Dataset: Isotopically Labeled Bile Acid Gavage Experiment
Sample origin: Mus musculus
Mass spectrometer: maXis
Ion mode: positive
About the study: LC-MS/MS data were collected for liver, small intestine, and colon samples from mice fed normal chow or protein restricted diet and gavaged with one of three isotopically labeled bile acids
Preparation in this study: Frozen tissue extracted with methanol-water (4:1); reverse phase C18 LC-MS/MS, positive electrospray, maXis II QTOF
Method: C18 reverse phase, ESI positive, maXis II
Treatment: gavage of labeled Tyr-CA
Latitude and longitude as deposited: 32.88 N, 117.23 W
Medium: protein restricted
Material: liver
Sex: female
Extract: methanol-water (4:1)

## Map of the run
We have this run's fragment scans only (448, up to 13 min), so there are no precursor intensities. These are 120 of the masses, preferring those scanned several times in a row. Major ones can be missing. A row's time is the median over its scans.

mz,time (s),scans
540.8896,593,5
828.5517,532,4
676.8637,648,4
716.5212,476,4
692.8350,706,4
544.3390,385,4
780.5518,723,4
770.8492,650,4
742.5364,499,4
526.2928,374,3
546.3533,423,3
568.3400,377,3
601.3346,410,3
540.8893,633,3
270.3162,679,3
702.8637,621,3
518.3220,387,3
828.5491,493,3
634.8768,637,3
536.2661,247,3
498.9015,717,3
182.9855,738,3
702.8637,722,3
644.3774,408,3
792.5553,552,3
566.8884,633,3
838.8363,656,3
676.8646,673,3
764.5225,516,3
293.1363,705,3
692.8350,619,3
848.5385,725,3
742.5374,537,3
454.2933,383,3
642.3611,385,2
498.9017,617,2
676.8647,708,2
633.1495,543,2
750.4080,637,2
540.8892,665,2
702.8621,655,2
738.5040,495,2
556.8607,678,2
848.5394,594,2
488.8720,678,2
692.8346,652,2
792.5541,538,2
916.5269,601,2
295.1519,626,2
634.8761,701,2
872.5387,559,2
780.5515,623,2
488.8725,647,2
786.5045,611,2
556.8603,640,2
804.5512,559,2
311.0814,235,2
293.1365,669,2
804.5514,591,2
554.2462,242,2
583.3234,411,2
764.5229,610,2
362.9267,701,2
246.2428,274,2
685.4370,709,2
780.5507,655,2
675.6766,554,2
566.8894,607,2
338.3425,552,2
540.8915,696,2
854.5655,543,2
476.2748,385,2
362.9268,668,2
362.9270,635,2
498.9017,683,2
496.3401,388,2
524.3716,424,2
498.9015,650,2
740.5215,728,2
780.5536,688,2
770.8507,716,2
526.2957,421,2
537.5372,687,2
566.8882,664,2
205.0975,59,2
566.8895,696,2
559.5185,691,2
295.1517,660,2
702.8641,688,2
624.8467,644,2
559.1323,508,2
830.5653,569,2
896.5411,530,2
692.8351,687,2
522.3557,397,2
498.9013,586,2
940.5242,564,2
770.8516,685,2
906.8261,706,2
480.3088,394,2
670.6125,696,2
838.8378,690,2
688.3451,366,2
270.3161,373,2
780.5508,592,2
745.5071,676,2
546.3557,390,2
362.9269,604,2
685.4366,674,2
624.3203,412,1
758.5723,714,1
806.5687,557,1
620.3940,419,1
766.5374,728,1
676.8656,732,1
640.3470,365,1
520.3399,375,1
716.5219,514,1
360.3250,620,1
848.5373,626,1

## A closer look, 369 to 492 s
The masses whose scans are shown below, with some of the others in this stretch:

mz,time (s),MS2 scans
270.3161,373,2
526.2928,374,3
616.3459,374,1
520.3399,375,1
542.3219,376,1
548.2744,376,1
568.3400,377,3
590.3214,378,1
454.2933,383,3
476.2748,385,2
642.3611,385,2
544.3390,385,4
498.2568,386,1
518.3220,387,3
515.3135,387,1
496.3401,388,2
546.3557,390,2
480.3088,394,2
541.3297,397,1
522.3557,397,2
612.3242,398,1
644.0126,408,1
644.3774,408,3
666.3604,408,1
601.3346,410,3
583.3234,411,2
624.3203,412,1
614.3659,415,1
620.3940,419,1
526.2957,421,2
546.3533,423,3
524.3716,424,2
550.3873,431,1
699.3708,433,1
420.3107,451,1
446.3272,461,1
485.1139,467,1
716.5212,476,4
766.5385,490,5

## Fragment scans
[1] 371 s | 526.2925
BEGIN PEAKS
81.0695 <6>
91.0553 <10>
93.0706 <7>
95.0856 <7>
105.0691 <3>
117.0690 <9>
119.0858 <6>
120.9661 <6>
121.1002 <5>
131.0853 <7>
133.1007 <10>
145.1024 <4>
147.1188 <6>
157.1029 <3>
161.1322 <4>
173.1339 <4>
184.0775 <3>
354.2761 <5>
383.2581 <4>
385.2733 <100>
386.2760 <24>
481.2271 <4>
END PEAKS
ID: Fragments are those of a lysophosphatidylethanolamine. Mass fits LPE 22:6, C27H44NO7P, as [M+H]+. The chain is known only by its carbons and double bonds.
Peak formulas, by exact mass: 173.1339 C13H17+; 161.1322 C12H17+; 133.1007 C10H13+; 131.0853 C10H11+; 119.0858 C9H11+; 95.0856 C7H11+; 93.0706 C7H9+; 91.0553 C7H7+; 81.0695 C6H9+

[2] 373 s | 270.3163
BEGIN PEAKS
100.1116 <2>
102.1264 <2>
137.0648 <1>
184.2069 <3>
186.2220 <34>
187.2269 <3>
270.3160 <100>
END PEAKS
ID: Ion formula C18H40N+; adduct and structure open. May be an in-source fragment.
Peak formulas, by exact mass: 270.3160 C18H40N+ precursor; 186.2220 C12H28N+ (C6H12 lost); 184.2069 C12H26N+ (C6H14 lost); 100.1116 C6H14N+ (C12H26 lost)

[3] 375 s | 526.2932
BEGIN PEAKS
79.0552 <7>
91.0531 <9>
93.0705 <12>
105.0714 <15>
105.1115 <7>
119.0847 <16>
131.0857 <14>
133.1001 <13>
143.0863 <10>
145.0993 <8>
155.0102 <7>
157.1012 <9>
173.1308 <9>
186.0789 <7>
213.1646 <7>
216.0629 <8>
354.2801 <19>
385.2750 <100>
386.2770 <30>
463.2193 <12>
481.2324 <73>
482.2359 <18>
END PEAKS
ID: [M+H]+ of LPE 22:6, C27H44NO7P (rule-based lipid annotation). The chain is known only by its carbons and double bonds.
Peak formulas, by exact mass: 385.2750 C25H37O3+ (C2H8NO4P lost); 354.2801 C24H36NO+ (C3H9O6P lost); 216.0629 C5H15NO6P+; 213.1646 C16H21+; 157.1012 C12H13+; 155.0102 C3H8O5P+; 143.0863 C11H11+; 131.0857 C10H11+; 93.0705 C7H9+; 79.0552 C6H7+

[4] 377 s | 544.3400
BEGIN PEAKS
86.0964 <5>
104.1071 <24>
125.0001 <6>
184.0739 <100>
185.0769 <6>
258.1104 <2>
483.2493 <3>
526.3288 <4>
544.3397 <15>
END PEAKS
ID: lysophosphatidylcholine; LPC 20:4; C28H50NO7P; [M+H]+.
Peak formulas, by exact mass: 544.3397 C28H51NO7P+ precursor; 526.3288 C28H49NO6P+ (H2O lost); 184.0739 C5H15NO4P+; 125.0001 C2H6O4P+; 104.1071 C5H14NO+; 86.0964 C5H12N+

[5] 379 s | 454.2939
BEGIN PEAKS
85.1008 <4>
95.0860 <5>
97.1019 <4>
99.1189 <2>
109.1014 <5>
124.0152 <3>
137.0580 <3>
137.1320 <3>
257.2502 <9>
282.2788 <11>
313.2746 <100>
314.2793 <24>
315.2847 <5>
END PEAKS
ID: Lipid: LPE 16:0 (C21H44NO7P, [M+H]+).
Peak formulas, by exact mass: 313.2746 C19H37O3+ (C2H8NO4P lost); 282.2788 C18H36NO+ (C3H9O6P lost); 109.1014 C8H13+; 97.1019 C7H13+; 95.0860 C7H11+; 85.1008 C6H13+

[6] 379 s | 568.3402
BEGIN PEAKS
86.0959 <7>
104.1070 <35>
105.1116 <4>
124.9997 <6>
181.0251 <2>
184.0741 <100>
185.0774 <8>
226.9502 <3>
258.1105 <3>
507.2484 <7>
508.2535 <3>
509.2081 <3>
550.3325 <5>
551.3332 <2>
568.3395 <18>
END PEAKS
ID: Fragments are those of a lysophosphatidylcholine. Mass fits LPC 22:6, C30H50NO7P, as [M+H]+. Double-bond position and branching are not determined.
Peak formulas, by exact mass: 568.3395 C30H51NO7P+ precursor; 550.3325 C30H49NO6P+ (H2O lost); 184.0741 C5H15NO4P+; 124.9997 C2H6O4P+; 104.1070 C5H14NO+; 86.0959 C5H12N+

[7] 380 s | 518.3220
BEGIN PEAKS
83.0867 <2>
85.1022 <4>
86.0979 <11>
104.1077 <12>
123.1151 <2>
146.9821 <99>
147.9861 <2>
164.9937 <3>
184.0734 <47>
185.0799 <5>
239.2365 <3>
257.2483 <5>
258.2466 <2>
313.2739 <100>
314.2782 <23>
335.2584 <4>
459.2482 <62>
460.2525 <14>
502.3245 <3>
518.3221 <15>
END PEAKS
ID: Tentative: LPC 16:0 (C24H50NO7P, [M+Na]+). The spectrum gives chain length, not branching or attachment site.
Peak formulas, by exact mass: 518.3221 C24H50NNaO7P+ precursor; 459.2482 C21H41NaO7P+ (C3H9N lost); 313.2739 C19H37O3+; 146.9821 C2H5NaO4P+; 104.1077 C5H14NO+; 85.1022 C6H13+; 83.0867 C6H11+

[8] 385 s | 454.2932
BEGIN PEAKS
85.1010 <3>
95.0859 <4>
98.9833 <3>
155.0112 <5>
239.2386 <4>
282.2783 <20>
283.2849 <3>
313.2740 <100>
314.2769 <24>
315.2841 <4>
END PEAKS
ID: [M+H]+ of LPE 16:0, C21H44NO7P (rule-based lipid annotation).
Peak formulas, by exact mass: 313.2740 C19H37O3+ (C2H8NO4P lost); 155.0112 C3H8O5P+

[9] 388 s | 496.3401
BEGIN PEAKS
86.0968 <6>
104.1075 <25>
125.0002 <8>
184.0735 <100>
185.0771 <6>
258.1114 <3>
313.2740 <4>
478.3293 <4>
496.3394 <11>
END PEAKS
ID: Comes out with scan 7, and together they fit one molecule, C24H50NO7P, as [M+Na]+ there and [M+H]+ here. Lipid: LPC 16:0 (C24H50NO7P, [M+H]+). The spectrum gives chain length, not branching or attachment site.
Peak formulas, by exact mass: 496.3394 C24H51NO7P+ precursor; 313.2740 C19H37O3+ (C5H14NO4P lost); 184.0735 C5H15NO4P+; 125.0002 C2H6O4P+; 104.1075 C5H14NO+; 86.0968 C5H12N+

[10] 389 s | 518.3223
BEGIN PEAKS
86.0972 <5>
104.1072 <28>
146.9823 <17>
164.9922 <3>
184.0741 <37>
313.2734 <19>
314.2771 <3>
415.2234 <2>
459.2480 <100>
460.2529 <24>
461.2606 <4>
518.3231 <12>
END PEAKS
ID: Comes out with scan 9, and together they fit one molecule, C24H50NO7P, as [M+H]+ there and [M+Na]+ here. Level 3: C24H50NO7P | [M+Na]+ | LPC 16:0 or isomer. Branching and the place of the chain on the backbone are not determined.
Peak formulas, by exact mass: 518.3231 C24H50NNaO7P+ precursor; 459.2480 C21H41NaO7P+ (C3H9N lost); 415.2234 C19H37NaO6P+ (C5H13NO lost); 313.2734 C19H37O3+; 146.9823 C2H5NaO4P+; 104.1072 C5H14NO+; 86.0972 C5H12N+

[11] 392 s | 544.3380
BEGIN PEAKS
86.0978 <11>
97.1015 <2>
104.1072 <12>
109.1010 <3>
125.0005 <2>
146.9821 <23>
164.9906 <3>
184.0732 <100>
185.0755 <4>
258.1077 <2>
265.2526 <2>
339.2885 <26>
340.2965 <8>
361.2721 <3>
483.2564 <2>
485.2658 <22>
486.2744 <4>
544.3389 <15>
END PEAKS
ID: Ion formula C26H52NNaO7P+; adduct and structure open.
Peak formulas, by exact mass: 544.3389 C26H52NNaO7P+ precursor; 485.2658 C23H43NaO7P+ (C3H9N lost); 339.2885 C19H40NaO3+; 146.9821 C2H5NaO4P+; 104.1072 C5H14NO+

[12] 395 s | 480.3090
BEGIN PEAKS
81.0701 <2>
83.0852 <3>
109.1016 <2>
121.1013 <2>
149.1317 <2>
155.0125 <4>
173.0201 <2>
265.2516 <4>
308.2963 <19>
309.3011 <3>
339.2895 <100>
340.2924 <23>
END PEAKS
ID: Fragments are those of a lysophosphatidylethanolamine. Mass fits LPE 18:1, C23H46NO7P, as [M+H]+.
Peak formulas, by exact mass: 339.2895 C21H39O3+ (C2H8NO4P lost); 308.2963 C20H38NO+ (C3H9O6P lost)

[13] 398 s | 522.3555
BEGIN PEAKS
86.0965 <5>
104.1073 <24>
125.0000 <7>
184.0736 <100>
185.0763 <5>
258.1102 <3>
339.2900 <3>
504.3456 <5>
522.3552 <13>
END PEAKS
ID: [M+H]+ of LPC 18:1, C26H52NO7P (rule-based lipid annotation). The chain is known only by its carbons and double bonds.
Peak formulas, by exact mass: 522.3552 C26H53NO7P+ precursor; 504.3456 C26H51NO6P+ (H2O lost); 184.0736 C5H15NO4P+; 125.0000 C2H6O4P+; 104.1073 C5H14NO+; 86.0965 C5H12N+

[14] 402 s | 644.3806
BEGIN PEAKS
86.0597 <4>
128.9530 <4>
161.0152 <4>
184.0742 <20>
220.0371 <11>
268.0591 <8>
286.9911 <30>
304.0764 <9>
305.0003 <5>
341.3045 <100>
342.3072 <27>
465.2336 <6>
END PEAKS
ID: C29H59NO12P+; most likely C29H58NO12P as [M+H]+. No structure assigned.
Structure candidates for C29H58NO12P [M+H]+, most likely first: 0.16 CCCCCCCCCCCCCCCCCC(=O)OCC(O)COP(=O)(O)OCCNCC1(O)OCC(O)C(O)C1O; 0.13 CCCCCCCCCCCCCCCCCC(=O)OC(CO)COP(=O)(O)OCCNCC1(O)OCC(O)C(O)C1O; 0.71 other
Peak formulas, by exact mass: 341.3045 C21H41O3+; 268.0591 C8H15NO7P+; 220.0371 C7H11NO5P+; 184.0742 C5H15NO4P+; 86.0597 C4H8NO+

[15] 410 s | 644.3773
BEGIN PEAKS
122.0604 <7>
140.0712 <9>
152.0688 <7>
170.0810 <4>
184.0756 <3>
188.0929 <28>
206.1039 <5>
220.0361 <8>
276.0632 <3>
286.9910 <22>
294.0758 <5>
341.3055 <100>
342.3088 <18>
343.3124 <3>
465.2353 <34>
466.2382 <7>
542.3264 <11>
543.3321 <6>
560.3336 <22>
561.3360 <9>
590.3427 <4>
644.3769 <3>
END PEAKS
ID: C29H59NO12P+; most likely C29H58NO12P as [M+H]+. No structure assigned. Class: Glycerophospholipids.
Structure candidates for C29H58NO12P [M+H]+, most likely first: 0.32 CCCCCCCCCCCCCCCCCC(=O)OCC(O)COP(=O)(O)OCCNCC1(O)OCC(O)C(O)C1O; 0.17 CCCCCCCCCCCCCCCCCC(=O)OC(CO)COP(=O)(O)OCCNCC1(O)OCC(O)C(O)C1O; 0.51 other
Peak formulas, by exact mass: 644.3769 C29H59NO12P+ precursor; 543.3321 C25H52O10P+ (C4H7NO2 lost); 542.3264 C28H49NO7P+; 341.3055 C21H41O3+; 206.1039 C8H16NO5+; 188.0929 C8H14NO4+; 170.0810 C8H12NO3+; 140.0712 C7H10NO2+; 122.0604 C7H8NO+

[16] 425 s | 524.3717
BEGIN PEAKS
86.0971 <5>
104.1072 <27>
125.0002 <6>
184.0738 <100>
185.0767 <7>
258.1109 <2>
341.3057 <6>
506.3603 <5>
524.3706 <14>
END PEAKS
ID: lysophosphatidylcholine; LPC 18:0; C26H54NO7P; [M+H]+. The spectrum gives chain length, not branching or attachment site.
Peak formulas, by exact mass: 524.3706 C26H55NO7P+ precursor; 506.3603 C26H53NO6P+ (H2O lost); 341.3057 C21H41O3+ (C5H14NO4P lost); 184.0738 C5H15NO4P+; 125.0002 C2H6O4P+; 104.1072 C5H14NO+; 86.0971 C5H12N+

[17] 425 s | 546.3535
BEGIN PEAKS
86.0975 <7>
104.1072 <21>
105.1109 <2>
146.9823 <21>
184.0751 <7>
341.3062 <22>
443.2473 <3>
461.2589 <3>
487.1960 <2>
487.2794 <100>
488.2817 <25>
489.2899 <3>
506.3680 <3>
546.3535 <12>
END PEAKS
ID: Elutes with scan 16, and together they fit one molecule, C26H54NO7P, as [M+H]+ there and [M+Na]+ here. [M+Na]+ of LPC 18:0, C26H54NO7P; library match, given at the level the spectrum supports. Branching and the place of the chain on the backbone are not determined.
Peak formulas, by exact mass: 546.3535 C26H54NNaO7P+ precursor; 487.2794 C23H45NaO7P+ (C3H9N lost); 341.3062 C21H41O3+; 146.9823 C2H5NaO4P+; 104.1072 C5H14NO+; 86.0975 C5H12N+

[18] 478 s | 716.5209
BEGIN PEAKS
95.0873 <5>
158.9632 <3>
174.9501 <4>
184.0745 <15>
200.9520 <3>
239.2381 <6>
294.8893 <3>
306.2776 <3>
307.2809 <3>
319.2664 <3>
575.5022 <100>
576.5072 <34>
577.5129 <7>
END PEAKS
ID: Ion formula C39H75NO8P+; adduct and structure open.
Peak formulas, by exact mass: 575.5022 C37H67O4+ (C2H8NO4P lost); 239.2381 C16H31O+; 184.0745 C5H15NO4P+

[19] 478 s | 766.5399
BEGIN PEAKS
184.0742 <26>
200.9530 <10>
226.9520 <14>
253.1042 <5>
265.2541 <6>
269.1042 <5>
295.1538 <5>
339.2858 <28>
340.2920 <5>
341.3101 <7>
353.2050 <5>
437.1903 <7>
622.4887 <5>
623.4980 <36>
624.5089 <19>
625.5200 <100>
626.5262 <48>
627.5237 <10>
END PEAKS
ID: Ion formula C43H77NO8P+; adduct and structure open.
Peak formulas, by exact mass: 625.5200 C41H69O4+ (C2H8NO4P lost); 295.1538 C16H23O5+; 265.2541 C18H33O+; 184.0742 C5H15NO4P+

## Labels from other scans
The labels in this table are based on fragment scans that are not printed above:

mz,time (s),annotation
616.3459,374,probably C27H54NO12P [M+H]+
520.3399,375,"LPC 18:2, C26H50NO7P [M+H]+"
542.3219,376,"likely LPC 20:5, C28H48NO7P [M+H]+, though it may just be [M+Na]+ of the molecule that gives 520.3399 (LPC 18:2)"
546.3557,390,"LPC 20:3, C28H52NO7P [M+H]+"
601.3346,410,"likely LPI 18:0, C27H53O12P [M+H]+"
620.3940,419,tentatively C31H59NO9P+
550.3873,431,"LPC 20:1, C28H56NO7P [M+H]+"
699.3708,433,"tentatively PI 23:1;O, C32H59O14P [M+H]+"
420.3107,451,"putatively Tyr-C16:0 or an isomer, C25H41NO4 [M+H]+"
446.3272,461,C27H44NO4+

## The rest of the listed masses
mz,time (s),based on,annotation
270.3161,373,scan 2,C18H40N+
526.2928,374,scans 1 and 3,"LPE 22:6, C27H44NO7P [M+H]+"
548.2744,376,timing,probably [M+Na]+ of the molecule that gives 526.2928 (LPE 22:6)
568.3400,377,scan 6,"LPC 22:6, C30H50NO7P [M+H]+"
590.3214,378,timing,probably [M+Na]+ of the molecule that gives 568.3400 (LPC 22:6)
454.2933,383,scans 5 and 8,"LPE 16:0, C21H44NO7P [M+H]+"
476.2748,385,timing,probably [M+Na]+ of the molecule that gives 454.2933 (LPE 16:0)
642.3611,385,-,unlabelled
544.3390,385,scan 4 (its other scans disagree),"LPC 20:4, C28H50NO7P [M+H]+"
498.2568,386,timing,probably [M+2Na-H]+ of the molecule that gives 454.2933 (LPE 16:0)
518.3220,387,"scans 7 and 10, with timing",probably [M+Na]+ of the molecule that gives 496.3401 (LPC 16:0)
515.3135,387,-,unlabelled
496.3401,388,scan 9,"LPC 16:0, C24H50NO7P [M+H]+"
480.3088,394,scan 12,"LPE 18:1, C23H46NO7P [M+H]+"
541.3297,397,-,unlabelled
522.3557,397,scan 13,"LPC 18:1, C26H52NO7P [M+H]+"
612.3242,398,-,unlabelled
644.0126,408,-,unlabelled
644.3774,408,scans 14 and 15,probably C29H58NO12P [M+H]+
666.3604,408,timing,probably [M+Na]+ of the molecule that gives 644.3774 (C29H58NO12P)
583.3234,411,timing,probably [M+H-H2O]+ of the molecule that gives 601.3346 (likely LPI 18:0)
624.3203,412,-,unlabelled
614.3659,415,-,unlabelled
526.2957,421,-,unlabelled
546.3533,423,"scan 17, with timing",probably [M+Na]+ of the molecule that gives 524.3716 (LPC 18:0)
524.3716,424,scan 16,"LPC 18:0, C26H54NO7P [M+H]+"
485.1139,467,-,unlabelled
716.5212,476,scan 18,C39H75NO8P+
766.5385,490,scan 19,C43H77NO8P+

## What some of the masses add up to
- At 374 s, 2 masses probably come from one molecule, LPE 22:6 (C27H44NO7P): 526.2928 [M+H]+ and 548.2744 [M+Na]+.
- At 377 s, 2 masses probably come from one molecule, LPC 22:6 (C30H50NO7P): 568.3400 [M+H]+ and 590.3214 [M+Na]+.
- At 383 s, 3 masses probably come from one molecule, LPE 16:0 (C21H44NO7P): 454.2933 [M+H]+, 476.2748 [M+Na]+ and 498.2568 [M+2Na-H]+.
- At 388 s, 2 masses probably come from one molecule, LPC 16:0 (C24H50NO7P): 496.3401 [M+H]+ and 518.3220 [M+Na]+.
- At 408 s, 2 masses probably come from one molecule, C29H58NO12P: 644.3774 [M+H]+ and 666.3604 [M+Na]+.
- At 410 s, 2 masses probably come from one molecule, likely LPI 18:0 (C27H53O12P): 601.3346 [M+H]+ and 583.3234 [M+H-H2O]+.
- At 424 s, 2 masses probably come from one molecule, LPC 18:0 (C26H54NO7P): 524.3716 [M+H]+ and 546.3533 [M+Na]+.